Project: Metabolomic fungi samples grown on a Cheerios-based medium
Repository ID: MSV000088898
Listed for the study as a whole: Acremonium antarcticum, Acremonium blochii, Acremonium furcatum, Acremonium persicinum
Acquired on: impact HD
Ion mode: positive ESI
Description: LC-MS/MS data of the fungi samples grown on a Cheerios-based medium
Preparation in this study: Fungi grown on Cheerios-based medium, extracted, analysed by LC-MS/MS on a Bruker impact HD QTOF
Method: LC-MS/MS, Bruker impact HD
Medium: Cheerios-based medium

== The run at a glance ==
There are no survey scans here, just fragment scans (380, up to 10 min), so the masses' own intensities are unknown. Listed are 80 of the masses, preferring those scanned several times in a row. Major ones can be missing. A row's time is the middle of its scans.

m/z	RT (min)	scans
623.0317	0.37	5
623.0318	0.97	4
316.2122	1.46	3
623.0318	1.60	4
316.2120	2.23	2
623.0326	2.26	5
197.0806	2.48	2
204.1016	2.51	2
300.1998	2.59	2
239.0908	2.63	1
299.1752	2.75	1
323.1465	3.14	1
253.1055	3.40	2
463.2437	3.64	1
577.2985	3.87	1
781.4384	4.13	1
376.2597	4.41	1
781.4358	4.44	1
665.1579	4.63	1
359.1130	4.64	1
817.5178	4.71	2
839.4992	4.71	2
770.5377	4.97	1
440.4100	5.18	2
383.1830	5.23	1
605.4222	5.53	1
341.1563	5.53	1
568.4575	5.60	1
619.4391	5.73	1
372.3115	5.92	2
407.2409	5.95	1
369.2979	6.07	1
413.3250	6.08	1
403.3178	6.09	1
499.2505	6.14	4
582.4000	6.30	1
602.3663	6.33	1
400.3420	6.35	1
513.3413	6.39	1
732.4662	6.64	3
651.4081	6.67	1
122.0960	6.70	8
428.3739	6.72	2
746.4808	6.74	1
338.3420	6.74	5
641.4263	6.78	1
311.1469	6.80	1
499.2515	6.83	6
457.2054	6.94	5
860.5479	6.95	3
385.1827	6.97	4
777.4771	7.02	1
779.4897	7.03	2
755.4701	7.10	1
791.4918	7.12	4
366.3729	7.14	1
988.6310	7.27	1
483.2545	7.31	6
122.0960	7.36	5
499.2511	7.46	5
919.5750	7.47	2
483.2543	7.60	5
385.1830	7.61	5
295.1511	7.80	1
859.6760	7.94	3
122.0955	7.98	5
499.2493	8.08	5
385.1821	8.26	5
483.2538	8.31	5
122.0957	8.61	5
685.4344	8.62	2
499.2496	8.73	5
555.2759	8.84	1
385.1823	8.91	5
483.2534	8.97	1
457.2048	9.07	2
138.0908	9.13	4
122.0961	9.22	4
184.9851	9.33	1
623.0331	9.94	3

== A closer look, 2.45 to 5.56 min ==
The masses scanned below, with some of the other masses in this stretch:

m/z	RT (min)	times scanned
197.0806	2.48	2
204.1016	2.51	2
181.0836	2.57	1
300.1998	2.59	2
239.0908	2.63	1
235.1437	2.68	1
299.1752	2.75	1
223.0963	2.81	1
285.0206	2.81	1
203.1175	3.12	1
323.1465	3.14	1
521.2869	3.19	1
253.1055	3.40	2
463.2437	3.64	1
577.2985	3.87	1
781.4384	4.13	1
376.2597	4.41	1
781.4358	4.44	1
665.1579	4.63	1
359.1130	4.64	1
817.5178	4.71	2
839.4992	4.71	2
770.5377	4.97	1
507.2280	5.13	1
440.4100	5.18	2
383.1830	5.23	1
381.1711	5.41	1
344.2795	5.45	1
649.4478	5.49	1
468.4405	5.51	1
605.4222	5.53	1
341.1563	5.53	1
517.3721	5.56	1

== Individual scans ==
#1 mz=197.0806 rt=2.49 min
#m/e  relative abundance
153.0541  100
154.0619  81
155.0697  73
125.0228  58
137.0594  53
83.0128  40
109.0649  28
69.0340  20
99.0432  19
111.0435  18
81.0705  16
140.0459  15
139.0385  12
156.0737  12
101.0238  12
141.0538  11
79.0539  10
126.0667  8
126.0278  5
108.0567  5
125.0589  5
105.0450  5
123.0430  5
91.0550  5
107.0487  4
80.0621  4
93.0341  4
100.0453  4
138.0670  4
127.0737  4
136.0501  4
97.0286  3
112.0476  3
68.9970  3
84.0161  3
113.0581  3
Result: Likely formula C10H12O4 ([M+H]+, ion C10H13O4+). Likely class: Pyrans.
Ranked candidates for C10H12O4 [M+H]+: CC(=O)C(C)c1cc(O)c(C)c(=O)o1 (in silico) (0.12); not listed (0.88)
Peak assignments: 155.0697 C8H11O3+ loss of C2H2O; 153.0541 C8H9O3+ loss of C2H4O; 141.0538 C7H9O3+ loss of C3H4O; 139.0385 C7H7O3+ loss of C3H6O; 125.0589 C7H9O2+ loss of C3H4O2; 125.0228 C6H5O3+ loss of C4H8O; 111.0435 C6H7O2+ loss of C4H6O2; 109.0649 C7H9O+ loss of C3H4O3; 107.0487 C7H7O+ loss of C3H6O3; 101.0238 C4H5O3+ loss of C6H8O; 99.0432 C5H7O2+ loss of C5H6O2; 93.0341 C6H5O+ loss of C4H8O3; 91.0550 C7H7+ loss of C3H6O4; 83.0128 C4H3O2+ loss of C6H10O2; 81.0705 C6H9+ loss of C4H4O4; 79.0539 C6H7+ loss of C4H6O4; 69.0340 C4H5O+ loss of C6H8O3

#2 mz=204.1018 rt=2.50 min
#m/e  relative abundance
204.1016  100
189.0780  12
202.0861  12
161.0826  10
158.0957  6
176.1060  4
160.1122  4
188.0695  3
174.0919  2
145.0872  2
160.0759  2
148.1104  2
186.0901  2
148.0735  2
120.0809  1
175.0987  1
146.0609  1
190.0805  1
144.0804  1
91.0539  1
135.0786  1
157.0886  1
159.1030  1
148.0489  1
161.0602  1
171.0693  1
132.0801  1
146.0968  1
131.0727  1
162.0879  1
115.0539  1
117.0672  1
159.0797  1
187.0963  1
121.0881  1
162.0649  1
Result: Ion formula C12H14NO2+; adduct and structure open.
Peak assignments: 204.1016 C12H14NO2+ precursor; 188.0695 C11H10NO2+ loss of CH4; 186.0901 C12H12NO+ loss of H2O; 176.1060 C11H14NO+ loss of CO; 174.0919 C11H12NO+ loss of CH2O; 161.0602 C10H9O2+ loss of C2H5N; 160.1122 C11H14N+ loss of CO2; 160.0759 C10H10NO+ loss of C2H4O; 159.0797 C11H11O+ loss of CH3NO; 158.0957 C11H12N+ loss of CH2O2; 148.1104 C10H14N+ loss of C2O2; 146.0968 C10H12N+ loss of C2H2O2; 146.0609 C9H8NO+ loss of C3H6O; 144.0804 C10H10N+ loss of C2H4O2; 132.0801 C9H10N+ loss of C3H4O2; 120.0809 C8H10N+ loss of C4H4O2; 115.0539 C9H7+ loss of C3H7NO2; 91.0539 C7H7+ loss of C5H7NO2

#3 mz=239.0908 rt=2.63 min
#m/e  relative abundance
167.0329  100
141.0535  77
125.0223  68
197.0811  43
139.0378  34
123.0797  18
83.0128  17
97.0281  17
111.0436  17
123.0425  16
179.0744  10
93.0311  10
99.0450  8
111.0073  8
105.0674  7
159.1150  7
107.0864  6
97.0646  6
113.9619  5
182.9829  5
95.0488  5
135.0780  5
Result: Likely formula C12H14O5 ([M+H]+, ion C12H15O5+). Likely class: Pyrans.
Ranked candidates for C12H14O5 [M+H]+: CC(=O)C(C)C(=O)Cc1cc(O)c(C)c(=O)o1 (in silico) (0.17); not listed (0.83)
Peak assignments: 167.0329 C8H7O4+ loss of C4H8O; 141.0535 C7H9O3+ loss of C5H6O2; 139.0378 C7H7O3+ loss of C5H8O2; 125.0223 C6H5O3+ loss of C6H10O2; 123.0797 C8H11O+ loss of C4H4O4; 111.0436 C6H7O2+ loss of C6H8O3; 111.0073 C5H3O3+ loss of C7H12O2; 107.0864 C8H11+ loss of C4H4O5; 99.0450 C5H7O2+ loss of C7H8O3; 97.0646 C6H9O+ loss of C6H6O4; 97.0281 C5H5O2+ loss of C7H10O3; 95.0488 C6H7O+ loss of C6H8O4; 83.0128 C4H3O2+ loss of C8H12O3

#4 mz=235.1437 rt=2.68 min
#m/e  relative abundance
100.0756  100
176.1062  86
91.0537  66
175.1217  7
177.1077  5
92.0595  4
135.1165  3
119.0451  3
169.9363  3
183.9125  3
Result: Likely formula C13H18N2O2 ([M+H]+, ion C13H19N2O2+). Likely class: Benzene and substituted derivatives.
Ranked candidates for C13H18N2O2 [M+H]+: CC(=O)NCCCNC(=O)Cc1ccccc1 (in silico) (0.24); not listed (0.76)
Peak assignments: 176.1062 C11H14NO+ loss of C2H5NO; 175.1217 C11H15N2+ loss of C2H4O2; 100.0756 C5H10NO+ loss of C8H9NO; 91.0537 C7H7+ loss of C6H12N2O2

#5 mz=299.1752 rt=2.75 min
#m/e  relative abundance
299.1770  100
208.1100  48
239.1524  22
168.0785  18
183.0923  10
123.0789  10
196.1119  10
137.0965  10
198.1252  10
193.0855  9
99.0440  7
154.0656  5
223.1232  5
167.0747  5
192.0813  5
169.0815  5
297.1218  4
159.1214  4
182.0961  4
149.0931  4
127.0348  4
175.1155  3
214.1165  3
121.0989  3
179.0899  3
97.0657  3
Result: Ion formula C18H23N2O2+; adduct and structure open. Likely class: Ergoline and derivatives.
Peak assignments: 299.1770 C18H23N2O2+ precursor; 239.1524 C16H19N2+ loss of C2H4O2; 223.1232 C15H15N2+ loss of C3H8O2; 208.1100 C15H14N+ loss of C3H9NO2; 196.1119 C14H14N+ loss of C4H9NO2; 183.0923 C12H11N2+ loss of C6H12O2; 182.0961 C13H12N+ loss of C5H11NO2; 154.0656 C11H8N+ loss of C7H15NO2; 137.0965 C9H13O+ loss of C9H10N2O; 123.0789 C8H11O+ loss of C10H12N2O; 99.0440 C5H7O2+; 97.0657 C6H9O+

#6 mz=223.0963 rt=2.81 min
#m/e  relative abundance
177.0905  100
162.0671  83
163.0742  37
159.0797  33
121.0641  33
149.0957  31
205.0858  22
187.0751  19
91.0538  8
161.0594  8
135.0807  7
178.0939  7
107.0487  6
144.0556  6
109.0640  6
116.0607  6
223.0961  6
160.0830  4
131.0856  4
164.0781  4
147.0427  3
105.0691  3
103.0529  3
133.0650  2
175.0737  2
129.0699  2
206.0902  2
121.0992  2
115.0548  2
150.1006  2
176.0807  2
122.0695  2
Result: Ion formula C12H15O4+; adduct and structure open.
Peak assignments: 223.0961 C12H15O4+ precursor; 205.0858 C12H13O3+ loss of H2O; 187.0751 C12H11O2+ loss of 2 H2O; 177.0905 C11H13O2+ loss of CH2O2; 163.0742 C10H11O2+ loss of C2H4O2; 161.0594 C10H9O2+ loss of C2H6O2; 159.0797 C11H11O+ loss of CH2O2 + H2O; 149.0957 C10H13O+ loss of C2H2O3; 135.0807 C9H11O+ loss of C3H4O3; 131.0856 C10H11+ loss of C2H4O4; 121.0641 C8H9O+ loss of C4H6O3; 109.0640 C7H9O+ loss of C5H6O3; 107.0487 C7H7O+ loss of C5H8O3; 91.0538 C7H7+ loss of C5H8O4

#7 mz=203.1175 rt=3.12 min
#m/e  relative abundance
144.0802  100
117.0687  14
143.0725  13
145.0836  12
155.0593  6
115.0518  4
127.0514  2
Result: Putatively N-Acetyltryptamine (C12H14N2O, [M+H]+): CC(=O)NCCc1c[nH]c2ccccc12. Belongs to Organoheterocyclic compounds > Indoles and derivatives.
Peak assignments: 155.0593 C10H7N2+; 144.0802 C10H10N+ from *CCc1c[nH]c2ccccc12; 117.0687 C9H9+ loss of C3H6N2O

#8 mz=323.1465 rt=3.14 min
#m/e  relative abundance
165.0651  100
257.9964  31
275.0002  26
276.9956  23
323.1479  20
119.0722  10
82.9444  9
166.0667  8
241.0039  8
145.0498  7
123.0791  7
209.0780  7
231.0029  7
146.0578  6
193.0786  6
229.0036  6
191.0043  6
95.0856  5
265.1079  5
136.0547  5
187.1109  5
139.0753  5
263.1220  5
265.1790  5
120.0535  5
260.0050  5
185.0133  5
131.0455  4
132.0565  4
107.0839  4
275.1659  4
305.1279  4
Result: Best ion formula, uncertain: C15H24NaO6+. The call may need more than this one scan. Some main peaks are unassigned, so the spectrum may be mixed.

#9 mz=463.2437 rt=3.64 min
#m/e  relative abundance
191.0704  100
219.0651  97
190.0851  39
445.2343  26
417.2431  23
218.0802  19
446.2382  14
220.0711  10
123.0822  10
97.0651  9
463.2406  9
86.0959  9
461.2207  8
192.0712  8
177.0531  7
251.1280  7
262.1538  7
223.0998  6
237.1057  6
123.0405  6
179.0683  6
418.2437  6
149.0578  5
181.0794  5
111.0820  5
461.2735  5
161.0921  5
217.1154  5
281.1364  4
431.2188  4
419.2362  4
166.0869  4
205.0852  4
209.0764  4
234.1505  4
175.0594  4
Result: Neutral losses: H2O to 445.2343. Candidate ion formulas, none certain: C24H35N2O7+ 0.80. If right, neutral C24H34N2O7, [M+H]+. Under C24H35N2O7+: fragment formulas: 445.2343 C24H33N2O6+, 431.2188 C23H31N2O6+, 281.1364 C15H21O5+, 251.1280 C14H19O4+, 219.0651 C12H11O4+, 218.0802 C12H12NO3+, 205.0852 C12H13O3+, 191.0704 C11H11O3+, 190.0851 C11H12NO2+, 177.0531 C10H9O3+, 166.0869 C9H12NO2+, 161.0921 C6H13N2O3+, 97.0651 C6H9O+, 86.0959 C5H12N+. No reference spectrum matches.

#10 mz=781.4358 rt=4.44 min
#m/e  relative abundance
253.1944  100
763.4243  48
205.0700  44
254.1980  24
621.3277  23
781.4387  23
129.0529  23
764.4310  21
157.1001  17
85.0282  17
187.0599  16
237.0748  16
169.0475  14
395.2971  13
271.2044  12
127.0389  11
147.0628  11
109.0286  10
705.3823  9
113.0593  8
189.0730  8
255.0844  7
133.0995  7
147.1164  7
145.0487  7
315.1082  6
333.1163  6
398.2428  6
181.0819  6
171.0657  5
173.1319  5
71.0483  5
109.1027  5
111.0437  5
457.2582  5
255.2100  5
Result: Likely formula C41H64O14 ([M+H]+, ion C41H65O14+). Likely class: Steroids and steroid derivatives.
Peak assignments: 781.4387 C41H65O14+ precursor; 763.4243 C41H63O13+ loss of H2O; 705.3823 C38H57O12+ loss of C3H8O2; 621.3277 C33H49O11+ loss of C8H16O3; 457.2582 C27H37O6+; 395.2971 C20H43O7+; 333.1163 C14H21O9+; 315.1082 C14H19O8+; 271.2044 C19H27O+; 255.2100 C19H27+; 255.0844 C12H15O6+; 253.1944 C19H25+; 237.0748 C12H13O5+; 205.0700 C8H13O6+; 187.0599 C8H11O5+; 173.1319 C13H17+; 171.0657 C8H11O4+; 157.1001 C12H13+; 147.1164 C11H15+; 145.0487 C6H9O4+; 133.0995 C10H13+; 127.0389 C6H7O3+; 113.0593 C6H9O2+; 111.0437 C6H7O2+; 109.0286 C6H5O2+; 85.0282 C4H5O2+; 71.0483 C4H7O+

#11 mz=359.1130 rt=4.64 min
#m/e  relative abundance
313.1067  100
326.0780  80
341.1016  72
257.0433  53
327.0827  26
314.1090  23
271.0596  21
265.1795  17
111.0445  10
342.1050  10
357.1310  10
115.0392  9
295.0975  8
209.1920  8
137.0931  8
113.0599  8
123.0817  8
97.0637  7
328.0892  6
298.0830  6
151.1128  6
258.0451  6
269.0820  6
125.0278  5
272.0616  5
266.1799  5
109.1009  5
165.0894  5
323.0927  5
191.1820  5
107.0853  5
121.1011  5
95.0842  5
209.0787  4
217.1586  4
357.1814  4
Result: Likely formula C19H18O7 ([M+H]+, ion C19H19O7+).
Peak assignments: 341.1016 C19H17O6+ loss of H2O; 323.0927 C19H15O5+ loss of 2 H2O; 313.1067 C18H17O5+ loss of CH2O2; 295.0975 C18H15O4+ loss of CH2O2 + H2O; 271.0596 C15H11O5+ loss of C4H8O2; 269.0820 C16H13O4+ loss of C3H6O3; 257.0433 C14H9O5+ loss of C5H10O2; 165.0894 C10H13O2+ loss of C9H6O5; 121.1011 C9H13+; 115.0392 C5H7O3+; 113.0599 C6H9O2+; 111.0445 C6H7O2+; 109.1009 C8H13+; 107.0853 C8H11+; 97.0637 C6H9O+; 95.0842 C7H11+

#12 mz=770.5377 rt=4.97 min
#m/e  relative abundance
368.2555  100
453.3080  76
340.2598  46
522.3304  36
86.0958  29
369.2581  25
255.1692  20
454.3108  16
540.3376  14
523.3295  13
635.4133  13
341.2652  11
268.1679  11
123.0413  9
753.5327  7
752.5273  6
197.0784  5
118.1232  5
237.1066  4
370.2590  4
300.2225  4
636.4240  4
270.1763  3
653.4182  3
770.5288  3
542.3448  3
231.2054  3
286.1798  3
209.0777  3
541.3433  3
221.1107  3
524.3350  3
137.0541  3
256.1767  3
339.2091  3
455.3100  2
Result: Tentatively CCCCCCCC(=O)NCC(=O)NC(C)C(=O)NC(CC(C)C)C(=O)NC(C)(C)C(=O)NC(CO)C(=O)NC(C(=O)NC(CO)CC(C)C)C(C)CC or a related isomer (C38H71N7O9, [M+H]+).
Ranked candidates for C38H71N7O9 [M+H]+: CCCCCCCC(=O)NCC(=O)NC(C)C(=O)NC(CC(C)C)C(=O)NC(C)(C)C(=O)NC(CO)C(=O)NC(C(=O)NC(CO)CC(C)C)C(C)CC (0.23); not listed (0.77)
Peak assignments: 770.5288 C38H72N7O9+ precursor; 752.5273 C38H70N7O8+ loss of H2O; 522.3304 C26H44N5O6+; 340.2598 C18H34N3O3+; 268.1679 C18H22NO+; 255.1692 C13H23N2O3+; 118.1232 C6H16NO+; 86.0958 C5H12N+

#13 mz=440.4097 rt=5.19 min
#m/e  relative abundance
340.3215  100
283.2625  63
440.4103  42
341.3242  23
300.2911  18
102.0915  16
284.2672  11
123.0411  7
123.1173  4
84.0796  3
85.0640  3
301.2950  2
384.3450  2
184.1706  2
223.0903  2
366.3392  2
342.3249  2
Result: Likely formula C27H53NO3 ([M+H]+, ion C27H54NO3+).
Ranked candidates for C27H53NO3 [M+H]+: CCCCCCCCCCCCCCCC(=O)OCCN1C(C)(C)CC(O)CC1(C)C (in silico) (0.20); not listed (0.80)
Peak assignments: 440.4103 C27H54NO3+ precursor; 340.3215 C21H42NO2+ loss of C6H12O; 300.2911 C18H38NO2+ loss of C9H16O; 283.2625 C18H35O2+ loss of C9H19NO; 102.0915 C5H12NO+

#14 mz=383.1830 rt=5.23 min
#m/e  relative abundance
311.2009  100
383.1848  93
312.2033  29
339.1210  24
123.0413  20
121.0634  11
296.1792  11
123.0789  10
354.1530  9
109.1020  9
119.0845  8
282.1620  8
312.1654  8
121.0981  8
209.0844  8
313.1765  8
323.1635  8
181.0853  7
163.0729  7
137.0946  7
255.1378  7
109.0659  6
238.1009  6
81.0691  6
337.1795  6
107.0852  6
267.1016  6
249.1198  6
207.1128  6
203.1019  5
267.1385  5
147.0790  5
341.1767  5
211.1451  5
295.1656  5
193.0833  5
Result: Best ion formula, uncertain: C21H28NaO5+.
Ranked candidates for C21H28O5 [M+Na]+: Aldosterone, CC12CCC(=O)C=C1CCC1C2C(O)CC2(C=O)C(C(=O)CO)CCC12 (0.21); Cortisone, CC12CCC(=O)C=C1CCC1C2C(=O)CC2(C)C1CCC2(O)C(=O)CO (0.06); not listed (0.73)
Peak assignments: 383.1848 C21H28NaO5+ precursor; 341.1767 C21H25O4+; 339.1210 C18H20NaO5+ loss of C3H8; 295.1656 C18H24NaO2+ loss of C3H4O3; 267.1385 C18H19O2+; 255.1378 C17H19O2+ loss of C4H9NaO3; 163.0729 C8H12NaO2+; 119.0845 C9H11+; 109.1020 C8H13+; 107.0852 C8H11+; 81.0691 C6H9+

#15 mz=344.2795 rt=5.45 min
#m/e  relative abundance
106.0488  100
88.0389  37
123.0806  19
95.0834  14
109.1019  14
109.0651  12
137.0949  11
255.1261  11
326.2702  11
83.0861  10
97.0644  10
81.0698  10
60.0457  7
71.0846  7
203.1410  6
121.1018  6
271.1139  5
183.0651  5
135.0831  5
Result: [M+H]+ of C19H37NO4. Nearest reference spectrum Ser-C16:0, CCCCCCCCCCCCCCCC(=O)NC(CO)C(=O)O; the fit is partial, so an isomer is as likely. The spectrum does not place double bonds or branches.
Peak assignments: 326.2702 C19H36NO3+ loss of H2O; 109.1019 C8H13+; 106.0488 C3H8NO3+; 88.0389 C3H6NO2+; 83.0861 C6H11+; 81.0698 C6H9+

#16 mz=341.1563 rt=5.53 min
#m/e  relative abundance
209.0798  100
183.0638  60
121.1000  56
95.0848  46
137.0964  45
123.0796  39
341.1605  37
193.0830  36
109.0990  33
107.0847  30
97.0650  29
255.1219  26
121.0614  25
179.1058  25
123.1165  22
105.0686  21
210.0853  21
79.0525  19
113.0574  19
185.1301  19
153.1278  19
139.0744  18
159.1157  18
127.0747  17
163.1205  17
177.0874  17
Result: Best ion formula, uncertain: C15H26NaO7+. The call may need more than this one scan.
Peak assignments: 179.1058 C11H15O2+; 177.0874 C9H14NaO2+ loss of C6H12O5; 159.1157 C12H15+; 153.1278 C10H17O+ loss of C5H9NaO6; 139.0744 C8H11O2+; 137.0964 C9H13O+; 127.0747 C7H11O2+; 123.1165 C9H15+; 123.0796 C8H11O+; 121.1000 C9H13+; 121.0614 C6H10NaO+; 113.0574 C4H10NaO2+; 107.0847 C8H11+; 105.0686 C8H9+; 97.0650 C6H9O+; 95.0848 C7H11+

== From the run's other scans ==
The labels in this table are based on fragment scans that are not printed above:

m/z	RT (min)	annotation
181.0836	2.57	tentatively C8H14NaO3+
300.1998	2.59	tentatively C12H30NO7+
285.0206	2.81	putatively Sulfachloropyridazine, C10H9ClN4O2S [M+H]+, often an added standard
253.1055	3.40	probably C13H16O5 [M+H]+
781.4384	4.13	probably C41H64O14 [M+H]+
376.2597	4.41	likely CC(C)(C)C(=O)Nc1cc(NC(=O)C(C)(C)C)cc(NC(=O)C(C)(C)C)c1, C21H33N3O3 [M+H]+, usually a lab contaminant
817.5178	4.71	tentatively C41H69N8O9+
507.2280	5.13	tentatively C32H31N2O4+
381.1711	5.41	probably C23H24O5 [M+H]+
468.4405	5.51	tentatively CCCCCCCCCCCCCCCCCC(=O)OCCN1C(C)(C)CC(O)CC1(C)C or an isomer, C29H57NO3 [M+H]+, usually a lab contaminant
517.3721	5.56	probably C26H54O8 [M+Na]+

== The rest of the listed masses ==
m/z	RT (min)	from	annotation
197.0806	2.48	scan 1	probably C10H12O4 [M+H]+
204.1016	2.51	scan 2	C12H14NO2+
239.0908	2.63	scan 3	probably C12H14O5 [M+H]+
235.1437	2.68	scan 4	probably C13H18N2O2 [M+H]+
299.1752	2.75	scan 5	C18H23N2O2+
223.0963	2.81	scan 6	C12H15O4+
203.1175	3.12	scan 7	putatively N-Acetyltryptamine, C12H14N2O [M+H]+
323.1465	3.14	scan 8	tentatively C15H24NaO6+ (the spectrum may be mixed)
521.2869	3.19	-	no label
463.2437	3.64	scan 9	no label
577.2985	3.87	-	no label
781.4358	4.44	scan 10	probably C41H64O14 [M+H]+
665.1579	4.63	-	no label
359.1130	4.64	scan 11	probably C19H18O7 [M+H]+
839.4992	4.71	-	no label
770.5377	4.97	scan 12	tentatively CCCCCCCC(=O)NCC(=O)NC(C)C(=O)NC(CC(C)C)C(=O)NC(C)(C)C(=O)NC(CO)C(=O)NC(C(=O)NC(CO)CC(C)C)C(C)CC or an isomer, C38H71N7O9 [M+H]+
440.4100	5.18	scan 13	probably C27H53NO3 [M+H]+
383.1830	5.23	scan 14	tentatively C21H28NaO5+
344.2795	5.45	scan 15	tentatively Ser-C16:0 or an isomer, C19H37NO4 [M+H]+
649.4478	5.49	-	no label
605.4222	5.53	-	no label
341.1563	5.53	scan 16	tentatively C15H26NaO7+